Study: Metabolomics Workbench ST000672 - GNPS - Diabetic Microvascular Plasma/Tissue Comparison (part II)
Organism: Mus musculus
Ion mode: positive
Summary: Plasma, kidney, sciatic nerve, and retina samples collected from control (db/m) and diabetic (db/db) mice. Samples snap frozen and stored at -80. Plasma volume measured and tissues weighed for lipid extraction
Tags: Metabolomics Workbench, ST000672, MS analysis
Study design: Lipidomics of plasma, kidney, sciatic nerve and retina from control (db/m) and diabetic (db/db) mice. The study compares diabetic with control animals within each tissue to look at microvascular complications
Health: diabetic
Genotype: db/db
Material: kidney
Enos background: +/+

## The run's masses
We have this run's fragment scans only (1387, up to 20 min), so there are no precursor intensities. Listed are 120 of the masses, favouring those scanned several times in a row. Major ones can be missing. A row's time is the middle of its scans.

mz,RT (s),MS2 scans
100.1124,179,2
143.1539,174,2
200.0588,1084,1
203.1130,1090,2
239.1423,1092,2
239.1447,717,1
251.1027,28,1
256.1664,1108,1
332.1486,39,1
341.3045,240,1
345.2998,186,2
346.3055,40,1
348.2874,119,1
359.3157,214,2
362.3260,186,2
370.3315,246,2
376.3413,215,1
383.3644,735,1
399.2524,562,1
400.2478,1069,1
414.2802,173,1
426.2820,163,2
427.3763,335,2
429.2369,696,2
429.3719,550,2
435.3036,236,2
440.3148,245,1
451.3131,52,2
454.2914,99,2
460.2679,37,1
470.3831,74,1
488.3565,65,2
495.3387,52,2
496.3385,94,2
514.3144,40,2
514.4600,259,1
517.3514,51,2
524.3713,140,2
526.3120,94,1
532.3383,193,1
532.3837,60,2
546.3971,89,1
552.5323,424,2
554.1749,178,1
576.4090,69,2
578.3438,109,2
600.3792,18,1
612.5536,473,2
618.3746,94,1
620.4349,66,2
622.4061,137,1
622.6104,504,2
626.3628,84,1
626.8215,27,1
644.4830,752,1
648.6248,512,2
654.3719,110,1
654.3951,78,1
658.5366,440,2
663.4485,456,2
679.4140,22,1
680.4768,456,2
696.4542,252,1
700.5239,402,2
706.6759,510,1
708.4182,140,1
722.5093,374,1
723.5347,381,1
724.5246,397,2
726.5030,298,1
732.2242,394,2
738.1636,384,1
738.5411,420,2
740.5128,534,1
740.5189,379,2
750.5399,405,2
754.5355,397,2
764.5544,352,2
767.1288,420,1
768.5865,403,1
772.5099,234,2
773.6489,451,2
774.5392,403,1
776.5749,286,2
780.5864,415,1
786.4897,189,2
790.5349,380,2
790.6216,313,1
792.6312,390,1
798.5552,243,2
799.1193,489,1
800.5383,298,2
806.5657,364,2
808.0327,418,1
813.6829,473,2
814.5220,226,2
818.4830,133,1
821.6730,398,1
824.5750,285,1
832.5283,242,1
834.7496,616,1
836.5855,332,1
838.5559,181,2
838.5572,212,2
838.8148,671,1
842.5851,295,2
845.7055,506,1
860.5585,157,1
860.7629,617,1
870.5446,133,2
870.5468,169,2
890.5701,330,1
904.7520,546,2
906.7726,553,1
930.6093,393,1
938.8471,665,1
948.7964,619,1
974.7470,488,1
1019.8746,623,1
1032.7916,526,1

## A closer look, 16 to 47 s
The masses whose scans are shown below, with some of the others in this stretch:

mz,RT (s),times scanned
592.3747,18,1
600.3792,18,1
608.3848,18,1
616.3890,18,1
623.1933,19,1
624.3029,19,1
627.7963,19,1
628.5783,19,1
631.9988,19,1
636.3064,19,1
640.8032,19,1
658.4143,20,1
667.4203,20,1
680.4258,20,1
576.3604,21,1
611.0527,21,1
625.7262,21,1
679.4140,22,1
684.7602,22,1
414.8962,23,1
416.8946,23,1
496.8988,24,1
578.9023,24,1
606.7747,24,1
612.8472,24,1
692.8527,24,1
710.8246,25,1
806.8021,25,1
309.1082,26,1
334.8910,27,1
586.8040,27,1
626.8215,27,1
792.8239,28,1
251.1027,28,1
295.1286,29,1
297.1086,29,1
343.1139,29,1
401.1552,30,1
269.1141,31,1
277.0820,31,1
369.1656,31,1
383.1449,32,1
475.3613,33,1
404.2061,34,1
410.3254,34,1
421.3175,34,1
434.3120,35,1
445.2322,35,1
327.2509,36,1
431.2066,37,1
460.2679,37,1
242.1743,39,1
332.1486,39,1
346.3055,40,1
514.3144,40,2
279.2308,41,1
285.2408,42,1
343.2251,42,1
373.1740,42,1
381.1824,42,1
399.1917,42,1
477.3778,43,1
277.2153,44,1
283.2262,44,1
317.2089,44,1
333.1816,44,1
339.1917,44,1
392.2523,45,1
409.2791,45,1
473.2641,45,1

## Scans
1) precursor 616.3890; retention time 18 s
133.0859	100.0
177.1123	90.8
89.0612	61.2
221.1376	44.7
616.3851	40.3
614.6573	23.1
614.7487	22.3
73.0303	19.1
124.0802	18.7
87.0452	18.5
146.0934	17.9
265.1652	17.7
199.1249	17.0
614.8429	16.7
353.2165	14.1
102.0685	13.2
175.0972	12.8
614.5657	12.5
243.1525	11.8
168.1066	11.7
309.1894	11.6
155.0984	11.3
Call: Ion formula probably C28H58NO13+. This spectrum alone may not be enough to confirm it. (p = 0.52).
Peak assignments:
- 87.0452 C4H7O2+
- 133.0859 C6H13O3+
- 175.0972 C8H15O4+
- 177.1123 C8H17O4+
- 221.1376 C10H21O5+
- 265.1652 C12H25O6+
- 309.1894 C14H29O7+
- 353.2165 C16H33O8+
- 616.3851 precursor

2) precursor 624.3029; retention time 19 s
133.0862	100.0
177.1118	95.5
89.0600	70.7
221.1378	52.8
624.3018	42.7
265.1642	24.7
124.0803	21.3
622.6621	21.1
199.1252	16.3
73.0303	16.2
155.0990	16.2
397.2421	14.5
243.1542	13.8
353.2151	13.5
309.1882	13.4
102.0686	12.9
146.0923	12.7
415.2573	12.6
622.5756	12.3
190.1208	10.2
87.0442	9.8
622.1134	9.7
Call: By mass alone: 89.0600 C4H9O2+, 87.0442 C4H7O2+. Commonly read as 89.0600 (polyethylene glycol unit), though other structures fit. No formula scored well. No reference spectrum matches.

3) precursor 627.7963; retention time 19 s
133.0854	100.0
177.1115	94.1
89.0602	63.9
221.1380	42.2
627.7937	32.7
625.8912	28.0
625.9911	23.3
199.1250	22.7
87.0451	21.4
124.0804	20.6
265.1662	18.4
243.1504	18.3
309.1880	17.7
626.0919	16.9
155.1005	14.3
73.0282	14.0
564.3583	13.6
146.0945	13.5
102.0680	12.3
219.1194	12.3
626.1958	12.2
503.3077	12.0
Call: By mass alone: 89.0602 C4H9O2+, 87.0451 C4H7O2+, 73.0282 C3H5O2+. Commonly read as 89.0602 (polyethylene glycol unit), though other structures fit. No formula scored well. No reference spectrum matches.

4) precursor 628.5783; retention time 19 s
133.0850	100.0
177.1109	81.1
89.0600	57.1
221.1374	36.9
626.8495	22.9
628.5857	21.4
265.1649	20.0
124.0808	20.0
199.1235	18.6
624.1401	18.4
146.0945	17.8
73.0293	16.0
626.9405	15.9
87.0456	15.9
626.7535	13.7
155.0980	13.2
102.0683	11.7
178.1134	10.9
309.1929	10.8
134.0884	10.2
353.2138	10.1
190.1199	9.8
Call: By mass alone: 89.0600 C4H9O2+, 73.0293 C3H5O2+. Commonly read as 89.0600 (polyethylene glycol unit), though other structures fit. No formula scored well. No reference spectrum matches.

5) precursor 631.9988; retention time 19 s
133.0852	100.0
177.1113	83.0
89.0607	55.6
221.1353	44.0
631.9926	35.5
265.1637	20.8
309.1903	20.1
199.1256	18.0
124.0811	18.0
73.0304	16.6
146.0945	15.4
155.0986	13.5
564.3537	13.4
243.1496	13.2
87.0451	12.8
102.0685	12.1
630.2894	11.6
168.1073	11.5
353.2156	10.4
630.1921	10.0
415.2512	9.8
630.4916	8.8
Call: By mass alone: 89.0607 C4H9O2+, 87.0451 C4H7O2+. Commonly read as 89.0607 (polyethylene glycol unit), though other structures fit. No formula scored well. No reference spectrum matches.

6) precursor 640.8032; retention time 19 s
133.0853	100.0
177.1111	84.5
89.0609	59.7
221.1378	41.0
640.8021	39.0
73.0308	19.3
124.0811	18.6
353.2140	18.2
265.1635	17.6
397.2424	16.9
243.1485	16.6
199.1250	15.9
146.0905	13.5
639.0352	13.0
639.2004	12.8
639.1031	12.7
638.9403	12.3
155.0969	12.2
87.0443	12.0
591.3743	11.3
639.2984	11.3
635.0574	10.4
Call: By mass alone: 89.0609 C4H9O2+, 87.0443 C4H7O2+. Commonly read as 89.0609 (polyethylene glycol unit), though other structures fit. No formula scored well. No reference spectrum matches.

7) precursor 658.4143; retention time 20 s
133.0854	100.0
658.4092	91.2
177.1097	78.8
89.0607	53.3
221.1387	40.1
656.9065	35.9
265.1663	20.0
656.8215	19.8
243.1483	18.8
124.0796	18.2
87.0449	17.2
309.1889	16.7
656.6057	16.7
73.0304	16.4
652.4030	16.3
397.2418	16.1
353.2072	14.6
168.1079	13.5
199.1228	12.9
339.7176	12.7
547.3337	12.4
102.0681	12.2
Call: By mass alone: 89.0607 C4H9O2+, 87.0449 C4H7O2+. Commonly read as 89.0607 (polyethylene glycol unit), though other structures fit. No formula scored well. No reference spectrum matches.

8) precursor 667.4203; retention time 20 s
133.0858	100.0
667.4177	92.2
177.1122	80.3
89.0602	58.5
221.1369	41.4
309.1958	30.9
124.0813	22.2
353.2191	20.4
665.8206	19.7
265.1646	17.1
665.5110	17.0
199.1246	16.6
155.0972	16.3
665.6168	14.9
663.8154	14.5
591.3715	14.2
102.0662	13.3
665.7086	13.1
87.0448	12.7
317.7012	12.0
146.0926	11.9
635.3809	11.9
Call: By mass alone: 89.0602 C4H9O2+, 87.0448 C4H7O2+. Commonly read as 89.0602 (polyethylene glycol unit), though other structures fit. No formula scored well. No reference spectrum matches.

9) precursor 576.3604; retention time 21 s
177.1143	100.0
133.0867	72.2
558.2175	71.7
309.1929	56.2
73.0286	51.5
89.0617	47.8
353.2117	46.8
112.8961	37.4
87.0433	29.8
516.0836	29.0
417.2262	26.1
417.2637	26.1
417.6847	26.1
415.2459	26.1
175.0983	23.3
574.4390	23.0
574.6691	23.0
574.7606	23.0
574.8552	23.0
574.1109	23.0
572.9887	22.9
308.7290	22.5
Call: By mass alone: 133.0867 C6H13O3+, 87.0433 C4H7O2+, 73.0286 C3H5O2+. Commonly read as 133.0867 (polyethylene glycol unit), though other structures fit. No formula scored well. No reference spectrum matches.

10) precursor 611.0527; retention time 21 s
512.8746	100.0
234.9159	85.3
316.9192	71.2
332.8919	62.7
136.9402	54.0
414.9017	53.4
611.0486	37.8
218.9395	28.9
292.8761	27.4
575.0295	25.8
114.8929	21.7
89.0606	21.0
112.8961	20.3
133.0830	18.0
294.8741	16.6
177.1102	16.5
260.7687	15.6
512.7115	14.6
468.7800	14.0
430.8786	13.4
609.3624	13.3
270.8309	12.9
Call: Likely inorganic or metal-containing ion. (p = 0.80)

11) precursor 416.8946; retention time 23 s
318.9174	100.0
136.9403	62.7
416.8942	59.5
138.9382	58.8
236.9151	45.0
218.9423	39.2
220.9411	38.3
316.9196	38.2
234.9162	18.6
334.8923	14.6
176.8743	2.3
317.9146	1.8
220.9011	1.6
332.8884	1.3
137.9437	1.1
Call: Likely inorganic or metal-containing ion. (p = 0.80)

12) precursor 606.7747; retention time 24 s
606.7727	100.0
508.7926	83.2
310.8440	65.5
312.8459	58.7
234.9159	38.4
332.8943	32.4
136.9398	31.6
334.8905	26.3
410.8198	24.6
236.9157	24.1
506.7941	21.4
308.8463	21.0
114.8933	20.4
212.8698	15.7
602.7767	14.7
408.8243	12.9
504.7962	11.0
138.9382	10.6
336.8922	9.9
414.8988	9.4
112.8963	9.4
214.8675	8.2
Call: Likely inorganic or metal-containing ion. (p = 0.80)

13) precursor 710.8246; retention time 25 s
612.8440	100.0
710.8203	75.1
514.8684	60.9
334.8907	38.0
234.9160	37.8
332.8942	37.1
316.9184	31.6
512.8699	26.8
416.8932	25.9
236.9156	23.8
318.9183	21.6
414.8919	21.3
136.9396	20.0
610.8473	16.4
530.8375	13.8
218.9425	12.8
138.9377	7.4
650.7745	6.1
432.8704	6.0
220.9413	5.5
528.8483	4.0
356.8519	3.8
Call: Probably not a sample metabolite as such: salt cluster ion, C9H13O20PNa7K2+. (p = 0.53)

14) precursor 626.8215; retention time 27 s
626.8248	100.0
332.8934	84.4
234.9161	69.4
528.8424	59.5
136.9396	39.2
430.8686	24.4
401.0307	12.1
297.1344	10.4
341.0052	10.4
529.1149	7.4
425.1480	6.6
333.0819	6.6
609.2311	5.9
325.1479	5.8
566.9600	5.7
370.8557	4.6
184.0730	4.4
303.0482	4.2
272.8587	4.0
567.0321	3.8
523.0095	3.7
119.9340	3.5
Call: Likely inorganic or metal-containing ion. (p = 0.80)

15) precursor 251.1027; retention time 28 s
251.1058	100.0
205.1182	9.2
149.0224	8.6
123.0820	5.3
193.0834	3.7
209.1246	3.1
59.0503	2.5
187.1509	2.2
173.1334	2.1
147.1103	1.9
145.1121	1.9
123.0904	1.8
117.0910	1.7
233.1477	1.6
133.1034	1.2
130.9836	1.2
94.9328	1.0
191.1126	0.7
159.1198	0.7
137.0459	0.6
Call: By mass alone: 59.0503 C3H7O+. No formula scored well. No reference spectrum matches.

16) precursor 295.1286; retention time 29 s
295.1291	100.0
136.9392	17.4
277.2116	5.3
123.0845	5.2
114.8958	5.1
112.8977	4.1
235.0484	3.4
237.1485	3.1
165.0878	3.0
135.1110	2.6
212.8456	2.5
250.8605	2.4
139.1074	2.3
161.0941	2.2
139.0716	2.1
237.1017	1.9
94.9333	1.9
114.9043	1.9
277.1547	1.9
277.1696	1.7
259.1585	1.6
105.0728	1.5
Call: No formula scored well. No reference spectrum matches.

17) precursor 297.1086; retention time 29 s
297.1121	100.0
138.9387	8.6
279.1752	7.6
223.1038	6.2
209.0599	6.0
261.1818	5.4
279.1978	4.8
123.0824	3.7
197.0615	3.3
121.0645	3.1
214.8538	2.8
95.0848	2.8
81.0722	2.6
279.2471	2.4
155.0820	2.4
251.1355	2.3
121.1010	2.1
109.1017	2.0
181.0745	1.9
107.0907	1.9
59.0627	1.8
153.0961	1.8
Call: By mass alone: 121.1010 C9H13+, 109.1017 C8H13+. No formula scored well. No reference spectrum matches.

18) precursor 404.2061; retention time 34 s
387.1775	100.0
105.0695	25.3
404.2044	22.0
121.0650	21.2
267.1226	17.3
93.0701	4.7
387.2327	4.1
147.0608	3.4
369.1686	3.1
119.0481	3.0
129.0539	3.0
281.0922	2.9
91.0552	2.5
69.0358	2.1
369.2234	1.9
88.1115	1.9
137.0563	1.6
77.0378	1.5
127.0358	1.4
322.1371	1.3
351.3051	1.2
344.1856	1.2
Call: Likely formula C22H26O6 ([M+NH4]+, ion C22H30NO6+). (p = 0.98).
Possible structures for C22H26O6 [M+NH4]+ (probability):
- Cc1ccc(C2OC3COC(c4ccc(C)cc4)OC3C(C(O)CO)O2)cc1, p=0.47
- Cc1cccc(C2OC3COC(c4cccc(C)c4)OC3C(C(O)CO)O2)c1, p=0.06
- Cc1ccccc1C1OC2COC(c3ccccc3C)OC2C(C(O)CO)O1, p=0.05
- Cc1ccc(C2OCC(C3OC(c4ccc(C)cc4)OC3C(O)CO)O2)cc1, p=0.04
- something else, p=0.38
Peak assignments:
- 93.0701 C7H9+
- 105.0695 C8H9+
- 121.0650 C8H9O+
- 267.1226 C14H19O5+
- 387.1775 C22H27O6+ (loss of NH3)
- 404.2044 precursor

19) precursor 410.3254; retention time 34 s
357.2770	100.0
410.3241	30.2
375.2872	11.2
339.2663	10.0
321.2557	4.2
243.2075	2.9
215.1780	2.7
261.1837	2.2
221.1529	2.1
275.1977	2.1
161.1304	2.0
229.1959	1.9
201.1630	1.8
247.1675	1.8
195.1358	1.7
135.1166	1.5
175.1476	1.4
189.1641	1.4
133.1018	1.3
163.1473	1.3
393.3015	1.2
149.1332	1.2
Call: ChenoDeoxyCholic acid, CC(CCC(=O)O)C1CCC2C3C(O)CC4CC(O)CCC4(C)C3CCC12C or a close isomer (C24H40O4, [M+NH4]+). (p = 0.96). Likely class: Steroids and steroid derivatives.
Peak assignments:
- 321.2557 C24H33+
- 339.2663 C24H35O+
- 357.2770 C24H37O2+ (loss of 2 H2O + NH3)
- 375.2872 C24H39O3+ (loss of H2O + NH3)
- 410.3241 precursor

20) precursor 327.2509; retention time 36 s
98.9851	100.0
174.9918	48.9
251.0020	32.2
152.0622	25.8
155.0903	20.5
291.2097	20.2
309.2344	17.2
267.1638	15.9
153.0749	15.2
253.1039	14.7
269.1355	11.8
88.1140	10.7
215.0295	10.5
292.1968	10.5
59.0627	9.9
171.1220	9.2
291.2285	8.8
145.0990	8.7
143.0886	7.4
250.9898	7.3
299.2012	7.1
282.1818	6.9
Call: Ion formula probably C19H35O4+. This spectrum alone may not be enough to confirm it.

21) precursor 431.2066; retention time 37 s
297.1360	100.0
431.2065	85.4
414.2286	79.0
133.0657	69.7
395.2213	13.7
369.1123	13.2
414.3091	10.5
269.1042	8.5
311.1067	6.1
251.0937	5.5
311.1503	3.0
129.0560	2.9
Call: Ion formula probably C24H31O7+. A better scan would help confirm this.

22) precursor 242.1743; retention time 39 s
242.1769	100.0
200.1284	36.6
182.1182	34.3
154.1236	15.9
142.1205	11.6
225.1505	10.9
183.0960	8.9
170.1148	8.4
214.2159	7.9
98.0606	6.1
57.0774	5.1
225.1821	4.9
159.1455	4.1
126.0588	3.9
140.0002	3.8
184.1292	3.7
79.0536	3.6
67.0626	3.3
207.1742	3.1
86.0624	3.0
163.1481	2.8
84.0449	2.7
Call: Likely formula C13H23NO3 ([M+H]+, ion C13H24NO3+). (p = 0.80).
Peak assignments:
- 79.0536 C6H7+
- 84.0449 C4H6NO+
- 98.0606 C5H8NO+
- 154.1236 C9H16NO+ (loss of C4H8O2)
- 163.1481 C12H19+ (loss of CH5NO3)
- 182.1182 C10H16NO2+ (loss of C3H8O)
- 200.1284 C10H18NO3+ (loss of C3H6)
- 242.1769 precursor

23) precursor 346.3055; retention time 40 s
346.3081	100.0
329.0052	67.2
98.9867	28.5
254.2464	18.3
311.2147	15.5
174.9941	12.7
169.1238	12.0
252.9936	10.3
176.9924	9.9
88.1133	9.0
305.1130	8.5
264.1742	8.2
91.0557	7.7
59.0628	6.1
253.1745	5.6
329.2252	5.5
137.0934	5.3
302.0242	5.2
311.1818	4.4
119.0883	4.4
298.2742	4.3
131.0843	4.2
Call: Likely formula C23H40NO ([M]+, ion C23H40NO+).

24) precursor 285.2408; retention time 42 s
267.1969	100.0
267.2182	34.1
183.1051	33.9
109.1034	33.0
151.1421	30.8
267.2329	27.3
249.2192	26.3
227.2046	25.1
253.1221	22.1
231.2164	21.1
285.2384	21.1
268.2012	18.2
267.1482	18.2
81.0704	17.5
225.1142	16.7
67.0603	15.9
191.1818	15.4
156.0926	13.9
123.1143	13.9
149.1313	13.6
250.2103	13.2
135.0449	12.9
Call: Ion formula probably C17H33O3+.

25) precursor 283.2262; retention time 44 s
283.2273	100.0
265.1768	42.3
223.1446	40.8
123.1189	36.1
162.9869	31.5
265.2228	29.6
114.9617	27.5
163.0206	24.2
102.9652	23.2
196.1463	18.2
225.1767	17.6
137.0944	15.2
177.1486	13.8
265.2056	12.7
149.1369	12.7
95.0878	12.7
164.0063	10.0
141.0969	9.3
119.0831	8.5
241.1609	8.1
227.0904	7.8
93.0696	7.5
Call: By mass alone: 93.0696 C7H9+. No formula scored well. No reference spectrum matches.

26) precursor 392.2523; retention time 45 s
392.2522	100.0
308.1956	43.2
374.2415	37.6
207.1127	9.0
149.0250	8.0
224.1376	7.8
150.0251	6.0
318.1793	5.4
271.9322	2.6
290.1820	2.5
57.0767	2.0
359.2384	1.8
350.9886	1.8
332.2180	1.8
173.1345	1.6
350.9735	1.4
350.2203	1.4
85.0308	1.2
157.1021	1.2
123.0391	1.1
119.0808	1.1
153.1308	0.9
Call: Likely formula C21H33N3O4 ([M+H]+, ion C21H34N3O4+). (p = 0.94). Likely class: Benzene and substituted derivatives.
Possible structures for C21H33N3O4 [M+H]+ (probability):
- CC(C)(C)C(=O)Nc1cc(NC(=O)C(C)(C)C)c(O)c(NC(=O)C(C)(C)C)c1 (in silico), p=0.04
- CC(C)CC(=O)Nc1cc(NC(=O)CC(C)C)c(O)c(NC(=O)CC(C)C)c1 (in silico), p=0.04
- CCCCC(=O)Nc1cc(NC(=O)CCCC)c(O)c(NC(=O)CCCC)c1 (in silico), p=0.03
- something else, p=0.89
Peak assignments:
- 207.1127 C11H15N2O2+
- 308.1956 C16H26N3O3+ (loss of C5H8O)
- 318.1793 C17H24N3O3+ (loss of C4H10O)
- 374.2415 C21H32N3O3+ (loss of H2O)
- 392.2522 precursor

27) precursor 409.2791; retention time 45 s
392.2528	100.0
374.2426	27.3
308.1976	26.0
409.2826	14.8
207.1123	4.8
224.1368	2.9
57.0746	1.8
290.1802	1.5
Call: Comes out with scan 26, and the two masses fit one molecule, C21H33N3O4, as [M+H]+ there and [M+NH4]+ here. That would make the ion C21H37N4O4+.
Peak assignments:
- 207.1123 C11H15N2O2+
- 308.1976 C16H26N3O3+
- 374.2426 C21H32N3O3+ (loss of H2O + NH3)
- 392.2528 C21H34N3O4+ (loss of NH3)
- 409.2826 precursor

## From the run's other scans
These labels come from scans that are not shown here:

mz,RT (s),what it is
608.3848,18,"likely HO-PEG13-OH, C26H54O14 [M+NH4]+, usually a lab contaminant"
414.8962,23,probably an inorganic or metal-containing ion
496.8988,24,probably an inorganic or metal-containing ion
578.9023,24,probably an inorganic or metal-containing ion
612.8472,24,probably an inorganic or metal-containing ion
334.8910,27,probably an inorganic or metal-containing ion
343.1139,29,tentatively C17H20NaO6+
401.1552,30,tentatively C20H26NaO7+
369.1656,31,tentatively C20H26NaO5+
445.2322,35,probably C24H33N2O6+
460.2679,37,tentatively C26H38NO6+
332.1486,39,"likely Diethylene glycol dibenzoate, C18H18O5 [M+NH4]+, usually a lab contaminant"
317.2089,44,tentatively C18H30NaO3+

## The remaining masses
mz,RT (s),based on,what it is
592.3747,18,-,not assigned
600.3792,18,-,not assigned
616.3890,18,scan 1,tentatively C28H58NO13+
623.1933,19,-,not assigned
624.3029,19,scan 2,not assigned
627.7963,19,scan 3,not assigned
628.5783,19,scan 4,not assigned
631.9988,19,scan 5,not assigned
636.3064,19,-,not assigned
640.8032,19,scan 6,not assigned
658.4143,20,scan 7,not assigned
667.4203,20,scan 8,not assigned
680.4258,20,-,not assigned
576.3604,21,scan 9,not assigned
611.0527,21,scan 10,probably an inorganic or metal-containing ion
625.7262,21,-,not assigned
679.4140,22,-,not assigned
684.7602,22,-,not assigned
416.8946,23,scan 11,probably an inorganic or metal-containing ion
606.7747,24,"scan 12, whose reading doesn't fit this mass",not assigned
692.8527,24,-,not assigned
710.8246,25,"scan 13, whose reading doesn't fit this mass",not assigned
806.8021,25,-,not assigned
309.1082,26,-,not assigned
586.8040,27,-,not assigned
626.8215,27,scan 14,probably an inorganic or metal-containing ion
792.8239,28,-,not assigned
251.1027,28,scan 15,not assigned
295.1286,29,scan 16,not assigned
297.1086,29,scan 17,not assigned
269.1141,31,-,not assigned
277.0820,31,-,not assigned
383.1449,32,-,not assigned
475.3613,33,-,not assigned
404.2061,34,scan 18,probably C22H26O6 [M+NH4]+
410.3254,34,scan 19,"ChenoDeoxyCholic acid or an isomer, C24H40O4 [M+NH4]+"
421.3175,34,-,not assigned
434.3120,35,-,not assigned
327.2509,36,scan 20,tentatively C19H35O4+
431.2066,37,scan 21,tentatively C24H31O7+
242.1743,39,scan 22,probably C13H23NO3 [M+H]+
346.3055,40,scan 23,probably C23H40NO [M]+
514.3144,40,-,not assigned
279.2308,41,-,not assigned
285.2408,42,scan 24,tentatively C17H33O3+
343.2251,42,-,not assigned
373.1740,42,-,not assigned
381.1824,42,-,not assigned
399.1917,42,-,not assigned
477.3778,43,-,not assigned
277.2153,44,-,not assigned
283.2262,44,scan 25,not assigned
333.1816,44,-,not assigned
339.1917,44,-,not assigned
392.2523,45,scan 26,probably C21H33N3O4 [M+H]+
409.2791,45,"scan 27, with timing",probably [M+NH4]+ of the molecule that gives 392.2523 (C21H33N3O4)
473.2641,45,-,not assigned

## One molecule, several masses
- At 45 s, 2 masses probably come from one molecule, C21H33N3O4: 392.2523 [M+H]+ and 409.2791 [M+NH4]+.